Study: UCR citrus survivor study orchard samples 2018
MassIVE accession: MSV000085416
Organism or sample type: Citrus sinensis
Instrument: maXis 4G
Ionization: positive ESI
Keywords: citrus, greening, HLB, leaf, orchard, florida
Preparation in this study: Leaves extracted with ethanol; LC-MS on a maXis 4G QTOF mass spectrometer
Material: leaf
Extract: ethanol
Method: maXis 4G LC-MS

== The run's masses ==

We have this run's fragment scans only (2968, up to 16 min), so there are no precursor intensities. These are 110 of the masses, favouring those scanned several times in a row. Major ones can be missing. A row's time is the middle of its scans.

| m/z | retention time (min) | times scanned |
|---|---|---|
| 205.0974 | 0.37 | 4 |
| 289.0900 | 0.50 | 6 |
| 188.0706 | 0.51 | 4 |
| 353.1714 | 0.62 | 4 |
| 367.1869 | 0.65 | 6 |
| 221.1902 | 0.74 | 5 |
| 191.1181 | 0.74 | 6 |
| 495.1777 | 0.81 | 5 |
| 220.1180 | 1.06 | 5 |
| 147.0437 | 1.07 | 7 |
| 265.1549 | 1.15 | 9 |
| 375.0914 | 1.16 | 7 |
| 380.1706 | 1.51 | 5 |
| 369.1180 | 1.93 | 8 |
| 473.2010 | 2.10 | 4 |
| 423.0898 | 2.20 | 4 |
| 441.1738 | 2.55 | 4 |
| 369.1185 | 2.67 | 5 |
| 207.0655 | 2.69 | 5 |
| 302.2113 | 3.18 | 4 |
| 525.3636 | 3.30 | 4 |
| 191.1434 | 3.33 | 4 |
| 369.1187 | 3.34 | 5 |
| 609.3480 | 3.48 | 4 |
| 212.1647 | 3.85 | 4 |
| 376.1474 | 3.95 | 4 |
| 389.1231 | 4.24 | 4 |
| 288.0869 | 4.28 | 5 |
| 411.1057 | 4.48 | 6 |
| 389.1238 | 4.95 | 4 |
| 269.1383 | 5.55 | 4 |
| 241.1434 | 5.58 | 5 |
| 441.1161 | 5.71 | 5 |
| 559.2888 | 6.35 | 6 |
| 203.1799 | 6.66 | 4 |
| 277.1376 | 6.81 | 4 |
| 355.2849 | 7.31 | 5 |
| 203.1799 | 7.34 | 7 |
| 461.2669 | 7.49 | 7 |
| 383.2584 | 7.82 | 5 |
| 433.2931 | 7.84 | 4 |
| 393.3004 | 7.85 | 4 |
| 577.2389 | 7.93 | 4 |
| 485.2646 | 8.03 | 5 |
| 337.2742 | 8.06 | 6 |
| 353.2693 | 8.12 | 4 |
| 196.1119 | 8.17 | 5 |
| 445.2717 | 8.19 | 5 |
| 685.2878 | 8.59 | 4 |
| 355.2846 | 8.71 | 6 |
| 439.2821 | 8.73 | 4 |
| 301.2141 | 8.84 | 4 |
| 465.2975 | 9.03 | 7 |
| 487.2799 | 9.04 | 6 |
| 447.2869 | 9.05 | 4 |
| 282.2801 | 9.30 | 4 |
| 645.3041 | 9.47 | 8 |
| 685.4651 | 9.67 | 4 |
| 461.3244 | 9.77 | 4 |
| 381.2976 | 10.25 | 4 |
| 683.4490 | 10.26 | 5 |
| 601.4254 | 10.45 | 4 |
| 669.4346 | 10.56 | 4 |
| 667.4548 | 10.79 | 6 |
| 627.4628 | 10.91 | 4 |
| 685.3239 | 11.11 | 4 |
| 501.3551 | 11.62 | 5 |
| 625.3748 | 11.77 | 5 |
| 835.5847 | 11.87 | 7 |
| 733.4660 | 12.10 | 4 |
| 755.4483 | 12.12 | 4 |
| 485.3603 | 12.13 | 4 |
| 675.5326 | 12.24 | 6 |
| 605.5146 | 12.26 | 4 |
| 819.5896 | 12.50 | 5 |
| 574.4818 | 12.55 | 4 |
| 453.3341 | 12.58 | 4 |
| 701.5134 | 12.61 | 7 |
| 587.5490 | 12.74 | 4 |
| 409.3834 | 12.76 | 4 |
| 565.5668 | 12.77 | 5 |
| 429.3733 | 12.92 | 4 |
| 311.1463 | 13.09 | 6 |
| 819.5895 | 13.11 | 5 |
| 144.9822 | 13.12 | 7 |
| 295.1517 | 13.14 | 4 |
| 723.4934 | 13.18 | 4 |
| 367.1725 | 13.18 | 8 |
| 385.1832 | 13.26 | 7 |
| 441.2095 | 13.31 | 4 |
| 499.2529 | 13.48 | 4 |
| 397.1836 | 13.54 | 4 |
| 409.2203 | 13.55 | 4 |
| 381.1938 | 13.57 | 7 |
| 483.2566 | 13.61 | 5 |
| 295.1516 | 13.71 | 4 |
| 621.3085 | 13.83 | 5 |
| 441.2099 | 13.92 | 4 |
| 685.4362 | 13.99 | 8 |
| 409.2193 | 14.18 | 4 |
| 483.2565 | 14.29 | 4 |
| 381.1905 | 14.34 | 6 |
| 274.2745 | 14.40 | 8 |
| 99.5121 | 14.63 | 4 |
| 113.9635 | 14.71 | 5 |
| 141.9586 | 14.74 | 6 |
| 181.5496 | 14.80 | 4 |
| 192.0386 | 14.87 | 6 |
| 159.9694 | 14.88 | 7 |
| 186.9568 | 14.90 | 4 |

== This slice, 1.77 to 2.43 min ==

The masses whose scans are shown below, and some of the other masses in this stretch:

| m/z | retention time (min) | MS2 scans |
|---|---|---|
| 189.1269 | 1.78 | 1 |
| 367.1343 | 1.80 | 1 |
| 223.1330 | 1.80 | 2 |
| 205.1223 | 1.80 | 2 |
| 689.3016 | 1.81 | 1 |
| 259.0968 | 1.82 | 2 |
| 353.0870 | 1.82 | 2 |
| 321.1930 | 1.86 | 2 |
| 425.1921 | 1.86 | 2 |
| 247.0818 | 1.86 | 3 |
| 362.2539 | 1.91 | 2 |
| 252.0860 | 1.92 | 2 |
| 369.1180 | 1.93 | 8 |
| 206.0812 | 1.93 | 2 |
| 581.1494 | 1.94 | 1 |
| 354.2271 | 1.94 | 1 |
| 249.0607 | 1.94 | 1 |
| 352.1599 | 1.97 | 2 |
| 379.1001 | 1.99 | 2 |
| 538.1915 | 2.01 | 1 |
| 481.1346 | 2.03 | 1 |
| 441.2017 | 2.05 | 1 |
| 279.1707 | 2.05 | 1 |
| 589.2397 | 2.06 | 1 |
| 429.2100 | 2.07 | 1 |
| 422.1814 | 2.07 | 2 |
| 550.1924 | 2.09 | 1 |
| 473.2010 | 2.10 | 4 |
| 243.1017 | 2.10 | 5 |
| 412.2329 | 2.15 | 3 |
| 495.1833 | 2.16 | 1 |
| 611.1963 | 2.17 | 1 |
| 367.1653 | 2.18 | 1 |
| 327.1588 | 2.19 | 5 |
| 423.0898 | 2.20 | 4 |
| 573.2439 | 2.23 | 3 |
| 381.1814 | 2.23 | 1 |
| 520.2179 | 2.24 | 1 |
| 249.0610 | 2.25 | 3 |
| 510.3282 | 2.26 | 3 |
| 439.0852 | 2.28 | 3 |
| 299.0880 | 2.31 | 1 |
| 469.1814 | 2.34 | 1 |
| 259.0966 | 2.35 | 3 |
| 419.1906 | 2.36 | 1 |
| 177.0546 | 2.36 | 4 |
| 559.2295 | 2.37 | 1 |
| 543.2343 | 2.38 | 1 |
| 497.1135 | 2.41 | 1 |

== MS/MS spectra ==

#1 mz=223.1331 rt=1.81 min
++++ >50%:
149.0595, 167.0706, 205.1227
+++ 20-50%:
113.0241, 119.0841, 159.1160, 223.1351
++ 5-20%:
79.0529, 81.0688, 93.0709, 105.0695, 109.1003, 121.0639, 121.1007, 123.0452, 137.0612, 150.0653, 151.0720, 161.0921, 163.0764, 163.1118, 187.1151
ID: The ion is C13H19O3+. (p = 1.00).
Assigned peaks: 93.0709: C7H9+ (loss of C6H10O3); 105.0695: C8H9+ (loss of C5H10O3); 109.1003: C8H13+ (loss of C5H6O3); 113.0241: C5H5O3+ (loss of C8H14); 121.0639: C8H9O+ (loss of C5H10O2); 121.1007: C9H13+ (loss of C4H6O3); 149.0595: C9H9O2+ (loss of C4H10O); 159.1160: C12H15+ (loss of CH2O2 + H2O); 163.0764: C10H11O2+ (loss of C3H8O); 163.1118: C11H15O+ (loss of C2H4O2); 167.0706: C9H11O3+ (loss of C4H8); 205.1227: C13H17O2+ (loss of H2O); 223.1351: C13H19O3+ (precursor)

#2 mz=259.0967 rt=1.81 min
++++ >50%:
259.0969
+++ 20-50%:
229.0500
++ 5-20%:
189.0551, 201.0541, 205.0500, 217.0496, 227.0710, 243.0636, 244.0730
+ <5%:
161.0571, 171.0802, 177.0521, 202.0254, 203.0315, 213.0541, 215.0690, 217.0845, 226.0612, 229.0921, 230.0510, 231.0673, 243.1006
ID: C15H15O4+; most likely C15H14O4 as [M+H]+. No structure assigned. (p = 0.90). Likely class: Coumarins and derivatives.
Chance of each structure for C15H14O4 [M+H]+: Xanthoxyletin, COc1c2c(cc3oc(=O)ccc13)OC(C)(C)C=C2, p=0.24; 5-Methoxyseselin, COc1cc2c(c3oc(=O)ccc13)C=CC(C)(C)O2, p=0.07; something else, p=0.69
Assigned peaks: 171.0802: C12H11O+ (loss of C3H4O3); 189.0551: C11H9O3+ (loss of C4H6O); 201.0541: C12H9O3+ (loss of C3H6O); 205.0500: C11H9O4+ (loss of C4H6); 213.0541: C13H9O3+ (loss of C2H6O); 217.0496: C12H9O4+ (loss of C3H6); 227.0710: C14H11O3+ (loss of CH4O); 229.0500: C13H9O4+ (loss of C2H6); 244.0730: C14H12O4+•; 259.0969: C15H15O4+ (precursor)

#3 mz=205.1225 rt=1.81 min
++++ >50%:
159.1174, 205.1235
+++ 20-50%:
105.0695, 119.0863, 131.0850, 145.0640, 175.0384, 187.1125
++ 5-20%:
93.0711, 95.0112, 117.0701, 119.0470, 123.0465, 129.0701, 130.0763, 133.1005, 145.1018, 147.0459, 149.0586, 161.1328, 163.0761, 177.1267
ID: The ion is C13H17O2+. (p = 1.00).
Assigned peaks: 105.0695: C8H9+ (loss of C5H8O2); 117.0701: C9H9+ (loss of C4H8O2); 119.0863: C9H11+ (loss of C4H6O2); 129.0701: C10H9+ (loss of C3H8O2); 131.0850: C10H11+ (loss of C3H6O2); 133.1005: C10H13+ (loss of C3H4O2); 145.0640: C10H9O+ (loss of C3H8O); 145.1018: C11H13+ (loss of C2H4O2); 159.1174: C12H15+ (loss of CH2O2); 161.1328: C12H17+ (loss of CO2); 163.0761: C10H11O2+ (loss of C3H6); 177.1267: C12H17O+ (loss of CO); 187.1125: C13H15O+ (loss of H2O); 205.1235: C13H17O2+ (precursor)

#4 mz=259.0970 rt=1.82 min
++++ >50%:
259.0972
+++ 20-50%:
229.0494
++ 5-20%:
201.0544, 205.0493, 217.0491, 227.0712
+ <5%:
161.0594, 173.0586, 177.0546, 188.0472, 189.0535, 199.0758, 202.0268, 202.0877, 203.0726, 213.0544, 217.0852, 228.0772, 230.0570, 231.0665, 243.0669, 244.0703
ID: C15H15O4+; most likely C15H14O4 as [M+H]+. No structure assigned. (p = 0.90). Likely class: Coumarins and derivatives.
Chance of each structure for C15H14O4 [M+H]+: Xanthoxyletin, COc1c2c(cc3oc(=O)ccc13)OC(C)(C)C=C2, p=0.24; 5-Methoxyseselin, COc1cc2c(c3oc(=O)ccc13)C=CC(C)(C)O2, p=0.07; something else, p=0.69
Assigned peaks: 161.0594: C10H9O2+ (loss of C5H6O2); 177.0546: C10H9O3+ (loss of C5H6O); 199.0758: C13H11O2+ (loss of C2H4O2); 201.0544: C12H9O3+ (loss of C3H6O); 205.0493: C11H9O4+ (loss of C4H6); 213.0544: C13H9O3+ (loss of C2H6O); 217.0491: C12H9O4+ (loss of C3H6); 217.0852: C13H13O3+ (loss of C2H2O); 227.0712: C14H11O3+ (loss of CH4O); 229.0494: C13H9O4+ (loss of C2H6); 231.0665: C13H11O4+ (loss of C2H4); 259.0972: C15H15O4+ (precursor)

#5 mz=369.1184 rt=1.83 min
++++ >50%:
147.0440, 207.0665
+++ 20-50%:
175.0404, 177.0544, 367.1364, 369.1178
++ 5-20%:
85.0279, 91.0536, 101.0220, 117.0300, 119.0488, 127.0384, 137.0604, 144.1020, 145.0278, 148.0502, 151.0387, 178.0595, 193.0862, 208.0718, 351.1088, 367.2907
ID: The ion is C17H21O9+. (p = 1.00).
Chance of each structure for C17H22O10 [M+H-H2O]+: COc1cc(C=CC(=O)OCC(O)C(O)C(O)C(O)C=O)cc(OC)c1O, p=0.07; sinapoyl glucose, COc1cc(C=CC(=O)C(=O)C(O)C(O)C(O)C(O)CO)cc(OC)c1O, p=0.03; something else, p=0.90
Assigned peaks: 85.0279: C4H5O2+; 91.0536: C7H7+; 119.0488: C8H7O+; 127.0384: C6H7O3+; 137.0604: C8H9O2+; 145.0278: C9H5O2+; 147.0440: C9H7O2+; 151.0387: C8H7O3+; 177.0544: C10H9O3+ (loss of C7H12O6); 193.0862: C11H13O3+ (loss of C6H8O6); 207.0665: C11H11O4+ (loss of C6H10O5); 351.1088: C17H19O8+ (loss of H2O); 369.1178: C17H21O9+ (precursor)

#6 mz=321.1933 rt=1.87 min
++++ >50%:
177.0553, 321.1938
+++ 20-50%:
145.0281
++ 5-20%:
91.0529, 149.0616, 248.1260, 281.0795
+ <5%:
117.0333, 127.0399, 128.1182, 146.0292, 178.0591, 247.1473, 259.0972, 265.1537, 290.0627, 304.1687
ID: C16H25N4O3+; most likely C16H24N4O3 as [M+H]+. No structure assigned. (p = 0.96). Likely class: Cinnamic acids and derivatives.
Chance of each structure for C16H24N4O3 [M+H]+: CN=C(N)NCCCCNC(=O)C=Cc1ccc(O)c(OC)c1 (in silico), p=0.20; something else, p=0.80
Assigned peaks: 117.0333: C8H5O+; 128.1182: C6H14N3+ (loss of C10H11NO3); 145.0281: C9H5O2+ (loss of C7H20N4O); 177.0553: C10H9O3+ (loss of C6H16N4); 321.1938: C16H25N4O3+ (precursor)

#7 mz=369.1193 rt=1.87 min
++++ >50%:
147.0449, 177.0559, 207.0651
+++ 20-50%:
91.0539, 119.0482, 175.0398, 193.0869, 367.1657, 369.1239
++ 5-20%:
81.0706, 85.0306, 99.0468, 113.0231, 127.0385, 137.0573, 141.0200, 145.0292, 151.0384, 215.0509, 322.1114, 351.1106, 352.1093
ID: The ion is C17H21O9+. (p = 0.99).
Assigned peaks: 81.0706: C6H9+; 91.0539: C7H7+; 113.0231: C5H5O3+; 119.0482: C8H7O+; 127.0385: C6H7O3+; 145.0292: C9H5O2+; 147.0449: C9H7O2+; 151.0384: C8H7O3+; 175.0398: C10H7O3+ (loss of C7H14O6); 193.0869: C11H13O3+ (loss of C6H8O6); 207.0651: C11H11O4+ (loss of C6H10O5)

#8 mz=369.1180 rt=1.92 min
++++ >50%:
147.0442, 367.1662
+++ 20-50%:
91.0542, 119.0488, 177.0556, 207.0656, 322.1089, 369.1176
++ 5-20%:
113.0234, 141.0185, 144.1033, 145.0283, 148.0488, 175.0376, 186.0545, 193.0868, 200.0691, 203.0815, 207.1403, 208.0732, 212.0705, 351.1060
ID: The ion is C17H21O9+. (p = 0.99).
Assigned peaks: 91.0542: C7H7+; 113.0234: C5H5O3+; 119.0488: C8H7O+; 141.0185: C6H5O4+; 145.0283: C9H5O2+; 147.0442: C9H7O2+; 177.0556: C10H9O3+ (loss of C7H12O6); 193.0868: C11H13O3+ (loss of C6H8O6); 207.0656: C11H11O4+ (loss of C6H10O5); 351.1060: C17H19O8+ (loss of H2O); 369.1176: C17H21O9+ (precursor)

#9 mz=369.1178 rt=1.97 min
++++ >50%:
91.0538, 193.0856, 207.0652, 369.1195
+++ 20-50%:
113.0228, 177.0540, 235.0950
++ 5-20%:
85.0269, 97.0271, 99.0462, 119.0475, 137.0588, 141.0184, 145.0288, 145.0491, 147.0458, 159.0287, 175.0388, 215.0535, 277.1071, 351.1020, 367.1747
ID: The ion is C17H21O9+. (p = 0.99). Likely class: Organooxygen compounds.
Assigned peaks: 91.0538: C7H7+; 113.0228: C5H5O3+; 137.0588: C8H9O2+; 141.0184: C6H5O4+; 145.0288: C9H5O2+; 145.0491: C6H9O4+; 159.0287: C6H7O5+; 175.0388: C10H7O3+ (loss of C7H14O6); 177.0540: C10H9O3+ (loss of C7H12O6); 193.0856: C11H13O3+ (loss of C6H8O6); 207.0652: C11H11O4+ (loss of C6H10O5); 277.1071: C15H17O5+ (loss of C2H4O4); 369.1195: C17H21O9+ (precursor)

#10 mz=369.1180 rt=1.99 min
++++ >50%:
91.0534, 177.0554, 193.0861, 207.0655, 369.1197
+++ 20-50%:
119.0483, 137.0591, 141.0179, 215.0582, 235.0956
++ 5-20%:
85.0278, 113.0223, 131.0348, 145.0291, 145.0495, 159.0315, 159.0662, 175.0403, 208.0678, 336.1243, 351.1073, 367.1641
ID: The ion is C17H21O9+. (p = 0.99). Likely class: Organooxygen compounds.
Assigned peaks: 85.0278: C4H5O2+; 91.0534: C7H7+; 119.0483: C8H7O+; 131.0348: C5H7O4+; 137.0591: C8H9O2+; 141.0179: C6H5O4+; 145.0291: C9H5O2+; 145.0495: C6H9O4+; 159.0662: C7H11O4+; 177.0554: C10H9O3+ (loss of C7H12O6); 193.0861: C11H13O3+ (loss of C6H8O6); 207.0655: C11H11O4+ (loss of C6H10O5); 235.0956: C13H15O4+ (loss of C4H6O5); 351.1073: C17H19O8+ (loss of H2O); 369.1197: C17H21O9+ (precursor)

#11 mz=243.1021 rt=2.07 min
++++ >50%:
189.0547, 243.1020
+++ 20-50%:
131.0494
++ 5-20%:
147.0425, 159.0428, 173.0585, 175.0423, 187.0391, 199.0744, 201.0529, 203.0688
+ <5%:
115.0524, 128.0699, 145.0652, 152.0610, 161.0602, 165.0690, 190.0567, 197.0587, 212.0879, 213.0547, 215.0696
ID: The ion is C15H15O3+. (p = 1.00). Likely class: Coumarins and derivatives.
Assigned peaks: 131.0494: C9H7O+ (loss of C6H8O2); 145.0652: C10H9O+ (loss of C5H6O2); 161.0602: C10H9O2+ (loss of C5H6O); 165.0690: C13H9+ (loss of C2H6O3); 187.0391: C11H7O3+ (loss of C4H8); 189.0547: C11H9O3+ (loss of C4H6); 197.0587: C13H9O2+ (loss of C2H6O); 199.0744: C13H11O2+ (loss of C2H4O); 213.0547: C13H9O3+ (loss of C2H6); 215.0696: C13H11O3+ (loss of C2H4); 243.1020: C15H15O3+ (precursor)

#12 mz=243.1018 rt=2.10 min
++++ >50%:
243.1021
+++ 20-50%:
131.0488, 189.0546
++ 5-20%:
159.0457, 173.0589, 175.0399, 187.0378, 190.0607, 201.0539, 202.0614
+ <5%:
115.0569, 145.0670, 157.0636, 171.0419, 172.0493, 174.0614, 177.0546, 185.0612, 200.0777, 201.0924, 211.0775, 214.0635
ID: The ion is C15H15O3+. (p = 1.00). Likely class: Coumarins and derivatives.
Assigned peaks: 131.0488: C9H7O+ (loss of C6H8O2); 173.0589: C11H9O2+ (loss of C4H6O); 175.0399: C10H7O3+ (loss of C5H8); 177.0546: C10H9O3+ (loss of C5H6); 189.0546: C11H9O3+ (loss of C4H6); 201.0539: C12H9O3+ (loss of C3H6); 202.0614: C12H10O3+•; 243.1021: C15H15O3+ (precursor)

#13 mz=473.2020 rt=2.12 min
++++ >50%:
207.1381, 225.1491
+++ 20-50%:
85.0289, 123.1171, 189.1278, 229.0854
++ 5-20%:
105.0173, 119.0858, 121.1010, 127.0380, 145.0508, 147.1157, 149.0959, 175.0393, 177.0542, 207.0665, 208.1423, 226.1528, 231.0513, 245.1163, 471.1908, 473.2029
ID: C22H33O11+; most likely C22H32O11 as [M+H]+. No structure assigned. (p = 0.94).
Assigned peaks: 85.0289: C4H5O2+; 105.0173: C3H5O4+; 119.0858: C9H11+; 121.1010: C9H13+; 123.1171: C9H15+; 127.0380: C6H7O3+; 149.0959: C10H13O+; 175.0393: C10H7O3+; 177.0542: C10H9O3+; 189.1278: C13H17O+; 207.1381: C13H19O2+; 225.1491: C13H21O3+; 229.0854: C14H13O3+; 231.0513: C9H11O7+; 245.1163: C15H17O3+; 473.2029: C22H33O11+ (precursor)

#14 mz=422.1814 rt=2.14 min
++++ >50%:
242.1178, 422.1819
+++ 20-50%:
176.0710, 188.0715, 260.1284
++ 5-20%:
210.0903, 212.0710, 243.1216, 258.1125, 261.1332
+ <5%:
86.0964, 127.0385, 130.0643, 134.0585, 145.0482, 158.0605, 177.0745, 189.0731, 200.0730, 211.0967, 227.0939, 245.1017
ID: C21H28NO8+; most likely C21H27NO8 as [M+H]+. No structure assigned. (p = 0.91). Likely class: Quinolines and derivatives.
Chance of each structure for C21H27NO8 [M+H]+: COc1c2c(nc3ccccc13)OC(C)(C)C(OC1OC(CO)C(O)C(O)C1O)C2 (in silico), p=0.12; something else, p=0.88
Assigned peaks: 86.0964: C5H12N+; 127.0385: C6H7O3+; 130.0643: C9H8N+; 158.0605: C10H8NO+; 176.0710: C10H10NO2+; 188.0715: C11H10NO2+; 210.0903: C14H12NO+; 212.0710: C13H10NO2+; 242.1178: C15H16NO2+ (loss of C6H12O6); 258.1125: C15H16NO3+ (loss of C6H12O5); 260.1284: C15H18NO3+ (loss of C6H10O5); 422.1819: C21H28NO8+ (precursor)

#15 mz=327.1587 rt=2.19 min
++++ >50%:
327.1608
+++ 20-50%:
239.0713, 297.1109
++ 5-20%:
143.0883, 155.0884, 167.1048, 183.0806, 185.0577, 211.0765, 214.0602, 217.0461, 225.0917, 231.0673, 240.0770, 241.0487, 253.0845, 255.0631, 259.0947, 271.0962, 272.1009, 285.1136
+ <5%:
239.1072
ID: C20H23O4+; most likely C20H22O4 as [M+H]+. No structure assigned. (p = 0.95).
Chance of each structure for C20H22O4 [M+H]+: Dentatin, C=CC(C)(C)c1c2c(c(OC)c3ccc(=O)oc13)C=CC(C)(C)O2, p=0.29; C=CC(C)(C)c1c(OC)c2c(c3ccc(=O)oc13)OC(C)(C)C=C2, p=0.17; something else, p=0.54
Assigned peaks: 183.0806: C13H11O+ (loss of C7H12O3); 211.0765: C14H11O2+ (loss of C6H12O2); 225.0917: C15H13O2+ (loss of C5H10O2); 239.0713: C15H11O3+ (loss of C5H12O); 239.1072: C16H15O2+ (loss of C4H8O2); 241.0487: C14H9O4+ (loss of C6H14); 271.0962: C16H15O4+ (loss of C4H8); 285.1136: C17H17O4+ (loss of C3H6); 297.1109: C18H17O4+ (loss of C2H6); 327.1608: C20H23O4+ (precursor)

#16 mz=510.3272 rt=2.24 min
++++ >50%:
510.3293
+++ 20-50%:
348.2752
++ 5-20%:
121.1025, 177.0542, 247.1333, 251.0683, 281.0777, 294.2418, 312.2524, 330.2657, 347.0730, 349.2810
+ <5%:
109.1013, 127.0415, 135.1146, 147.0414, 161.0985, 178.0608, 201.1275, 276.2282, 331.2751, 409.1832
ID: Tentative composition C24H48NO10+.

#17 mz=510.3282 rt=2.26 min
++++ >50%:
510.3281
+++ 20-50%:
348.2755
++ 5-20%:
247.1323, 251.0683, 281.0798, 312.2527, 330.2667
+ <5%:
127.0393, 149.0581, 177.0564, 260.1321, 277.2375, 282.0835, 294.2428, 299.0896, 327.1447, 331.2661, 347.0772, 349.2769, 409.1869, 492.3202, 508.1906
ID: The ion is C24H48NO10+. (p = 0.94).
Chance of each structure for C24H47NO10 [M+H]+: CCCCCCCCCCCCNC1C(CO)OC(OC2OC(CO)C(O)C(O)C2O)C(O)C1O, p=0.06; OCC1NCC(O)C(O)C1OCCCCCCCCCCCCOC1OC(CO)C(O)C(O)C1O, p=0.05; CCCCCCCCCCCCNC1OC(CO)C(OC2OC(CO)C(O)C(O)C2O)C(O)C1O, p=0.04; something else, p=0.85
Assigned peaks: 127.0393: C6H7O3+; 247.1323: C15H19O3+; 277.2375: C15H33O4+; 312.2527: C18H34NO3+ (loss of C6H14O7); 348.2755: C18H38NO5+ (loss of C6H10O5); 510.3281: C24H48NO10+ (precursor)

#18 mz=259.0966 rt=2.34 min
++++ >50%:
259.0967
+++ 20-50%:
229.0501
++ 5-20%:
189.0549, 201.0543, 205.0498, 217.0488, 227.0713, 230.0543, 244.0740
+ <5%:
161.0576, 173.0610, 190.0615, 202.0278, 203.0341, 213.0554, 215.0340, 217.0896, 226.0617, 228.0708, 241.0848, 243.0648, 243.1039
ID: C15H15O4+; most likely C15H14O4 as [M+H]+. No structure assigned. (p = 0.90).
Chance of each structure for C15H14O4 [M+H]+: Xanthoxyletin, COc1c2c(cc3oc(=O)ccc13)OC(C)(C)C=C2, p=0.24; 5-Methoxyseselin, COc1cc2c(c3oc(=O)ccc13)C=CC(C)(C)O2, p=0.07; something else, p=0.69
Assigned peaks: 189.0549: C11H9O3+ (loss of C4H6O); 201.0543: C12H9O3+ (loss of C3H6O); 203.0341: C11H7O4+ (loss of C4H8); 205.0498: C11H9O4+ (loss of C4H6); 213.0554: C13H9O3+ (loss of C2H6O); 215.0340: C12H7O4+ (loss of C3H8); 217.0488: C12H9O4+ (loss of C3H6); 227.0713: C14H11O3+ (loss of CH4O); 229.0501: C13H9O4+ (loss of C2H6); 241.0848: C15H13O3+ (loss of H2O); 243.0648: C14H11O4+ (loss of CH4); 244.0740: C14H12O4+•; 259.0967: C15H15O4+ (precursor)

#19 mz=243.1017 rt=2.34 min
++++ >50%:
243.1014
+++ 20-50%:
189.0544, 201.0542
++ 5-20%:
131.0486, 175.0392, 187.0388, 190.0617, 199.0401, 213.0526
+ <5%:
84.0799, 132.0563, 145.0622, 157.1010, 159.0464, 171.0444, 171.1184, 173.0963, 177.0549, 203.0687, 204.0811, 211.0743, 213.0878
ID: The ion is C15H15O3+. (p = 1.00). Likely class: Coumarins and derivatives.
Assigned peaks: 131.0486: C9H7O+ (loss of C6H8O2); 132.0563: C9H8O+•; 157.1010: C12H13+ (loss of C3H2O3); 171.0444: C11H7O2+ (loss of C4H8O); 173.0963: C12H13O+ (loss of C3H2O2); 175.0392: C10H7O3+ (loss of C5H8); 177.0549: C10H9O3+ (loss of C5H6); 187.0388: C11H7O3+ (loss of C4H8); 189.0544: C11H9O3+ (loss of C4H6); 190.0617: C11H10O3+•; 199.0401: C12H7O3+ (loss of C3H8); 201.0542: C12H9O3+ (loss of C3H6); 211.0743: C14H11O2+ (loss of CH4O); 243.1014: C15H15O3+ (precursor)

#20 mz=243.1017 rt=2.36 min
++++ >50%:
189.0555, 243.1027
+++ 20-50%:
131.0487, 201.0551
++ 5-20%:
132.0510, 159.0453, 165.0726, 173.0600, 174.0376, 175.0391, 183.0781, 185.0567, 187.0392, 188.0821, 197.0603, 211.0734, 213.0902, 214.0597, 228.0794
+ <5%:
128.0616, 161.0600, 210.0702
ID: The ion is C15H15O3+. (p = 1.00). Likely class: Coumarins and derivatives.
Assigned peaks: 131.0487: C9H7O+ (loss of C6H8O2); 161.0600: C10H9O2+ (loss of C5H6O); 173.0600: C11H9O2+ (loss of C4H6O); 175.0391: C10H7O3+ (loss of C5H8); 187.0392: C11H7O3+ (loss of C4H8); 189.0555: C11H9O3+ (loss of C4H6); 197.0603: C13H9O2+ (loss of C2H6O); 201.0551: C12H9O3+ (loss of C3H6); 213.0902: C14H13O2+ (loss of CH2O); 228.0794: C14H12O3+•; 243.1027: C15H15O3+ (precursor)

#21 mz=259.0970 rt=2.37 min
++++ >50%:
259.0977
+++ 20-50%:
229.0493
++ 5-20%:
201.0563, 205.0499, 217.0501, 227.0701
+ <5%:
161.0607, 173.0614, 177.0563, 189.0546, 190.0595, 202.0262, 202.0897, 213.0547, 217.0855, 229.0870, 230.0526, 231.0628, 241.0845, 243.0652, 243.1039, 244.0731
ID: C15H15O4+; most likely C15H14O4 as [M+H]+. No structure assigned. (p = 0.90).
Chance of each structure for C15H14O4 [M+H]+: Xanthoxyletin, COc1c2c(cc3oc(=O)ccc13)OC(C)(C)C=C2, p=0.24; 5-Methoxyseselin, COc1cc2c(c3oc(=O)ccc13)C=CC(C)(C)O2, p=0.07; something else, p=0.69
Assigned peaks: 161.0607: C10H9O2+ (loss of C5H6O2); 189.0546: C11H9O3+ (loss of C4H6O); 202.0262: C11H6O4+•; 205.0499: C11H9O4+ (loss of C4H6); 213.0547: C13H9O3+ (loss of C2H6O); 217.0501: C12H9O4+ (loss of C3H6); 217.0855: C13H13O3+ (loss of C2H2O); 227.0701: C14H11O3+ (loss of CH4O); 229.0493: C13H9O4+ (loss of C2H6); 229.0870: C14H13O3+ (loss of CH2O); 243.0652: C14H11O4+ (loss of CH4); 244.0731: C14H12O4+•; 259.0977: C15H15O4+ (precursor)

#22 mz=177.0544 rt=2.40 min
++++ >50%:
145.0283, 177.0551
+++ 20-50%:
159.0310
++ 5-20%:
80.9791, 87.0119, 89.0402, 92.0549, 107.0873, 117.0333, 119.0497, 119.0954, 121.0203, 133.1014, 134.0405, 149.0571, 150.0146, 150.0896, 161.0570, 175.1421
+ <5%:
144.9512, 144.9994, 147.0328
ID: C10H9O3+; most likely C10H8O3 as [M+H]+. No structure assigned. (p = 0.88).
Assigned peaks: 117.0333: C8H5O+ (loss of C2H4O2); 119.0497: C8H7O+ (loss of C2H2O2); 145.0283: C9H5O2+ (loss of CH4O); 177.0551: C10H9O3+ (precursor)

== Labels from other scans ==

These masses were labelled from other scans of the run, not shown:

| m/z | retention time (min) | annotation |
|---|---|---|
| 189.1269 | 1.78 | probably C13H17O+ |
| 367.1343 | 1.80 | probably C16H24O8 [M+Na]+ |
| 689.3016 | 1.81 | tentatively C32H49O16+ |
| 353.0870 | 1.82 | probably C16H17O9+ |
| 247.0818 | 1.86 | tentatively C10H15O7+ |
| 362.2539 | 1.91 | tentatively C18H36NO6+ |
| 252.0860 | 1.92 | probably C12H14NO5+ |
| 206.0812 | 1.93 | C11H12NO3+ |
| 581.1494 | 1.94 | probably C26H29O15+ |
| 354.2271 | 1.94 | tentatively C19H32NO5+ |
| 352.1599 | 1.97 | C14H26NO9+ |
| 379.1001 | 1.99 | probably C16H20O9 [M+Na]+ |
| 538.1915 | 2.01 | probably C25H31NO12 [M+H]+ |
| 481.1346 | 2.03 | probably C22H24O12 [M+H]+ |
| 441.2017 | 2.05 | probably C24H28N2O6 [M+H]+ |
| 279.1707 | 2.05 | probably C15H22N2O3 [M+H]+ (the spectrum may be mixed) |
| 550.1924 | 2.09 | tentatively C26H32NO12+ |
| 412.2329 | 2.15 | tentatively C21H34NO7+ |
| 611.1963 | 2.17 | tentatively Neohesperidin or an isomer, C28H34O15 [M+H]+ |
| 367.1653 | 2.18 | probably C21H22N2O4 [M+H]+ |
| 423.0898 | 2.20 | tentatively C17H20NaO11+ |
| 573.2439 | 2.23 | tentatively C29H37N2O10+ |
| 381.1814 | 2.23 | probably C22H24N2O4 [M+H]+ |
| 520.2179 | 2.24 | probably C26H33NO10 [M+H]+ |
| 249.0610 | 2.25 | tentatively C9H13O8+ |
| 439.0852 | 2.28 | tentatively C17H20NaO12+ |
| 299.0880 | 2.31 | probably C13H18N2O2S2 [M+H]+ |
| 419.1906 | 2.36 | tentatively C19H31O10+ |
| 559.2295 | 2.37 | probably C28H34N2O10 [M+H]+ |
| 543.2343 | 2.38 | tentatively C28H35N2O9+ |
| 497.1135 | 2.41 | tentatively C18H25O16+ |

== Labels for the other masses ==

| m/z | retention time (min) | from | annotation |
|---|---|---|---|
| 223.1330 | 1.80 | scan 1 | C13H19O3+ |
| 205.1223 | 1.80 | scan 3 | C13H17O2+ |
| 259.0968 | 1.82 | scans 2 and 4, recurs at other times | probably C15H14O4 [M+H]+ (perhaps background, or a peak's tail) |
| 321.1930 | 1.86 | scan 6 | probably C16H24N4O3 [M+H]+ |
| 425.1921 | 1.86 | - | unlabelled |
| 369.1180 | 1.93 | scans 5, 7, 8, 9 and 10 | C17H21O9+ |
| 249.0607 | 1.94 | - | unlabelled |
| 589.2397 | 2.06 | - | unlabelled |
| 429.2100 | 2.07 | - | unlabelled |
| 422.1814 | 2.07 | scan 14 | probably C21H27NO8 [M+H]+ |
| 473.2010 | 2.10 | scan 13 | probably C22H32O11 [M+H]+ |
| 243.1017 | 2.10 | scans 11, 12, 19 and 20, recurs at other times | C15H15O3+ (perhaps background, or a peak's tail) |
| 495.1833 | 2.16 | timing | probably [M+Na]+ of the molecule that gives 473.2010 (C22H32O11) |
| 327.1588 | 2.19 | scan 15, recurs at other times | probably C20H22O4 [M+H]+ (perhaps background, or a peak's tail) |
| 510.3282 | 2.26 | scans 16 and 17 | tentatively C24H48NO10+ |
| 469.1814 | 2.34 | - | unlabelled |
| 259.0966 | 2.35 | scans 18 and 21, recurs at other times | probably C15H14O4 [M+H]+ (perhaps background, or a peak's tail) |
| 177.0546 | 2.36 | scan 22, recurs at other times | probably C10H8O3 [M+H]+ (perhaps background, or a peak's tail) |

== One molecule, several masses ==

- At 2.10 min, 2 masses probably come from one molecule, C22H32O11: 473.2010 [M+H]+ and 495.1833 [M+Na]+.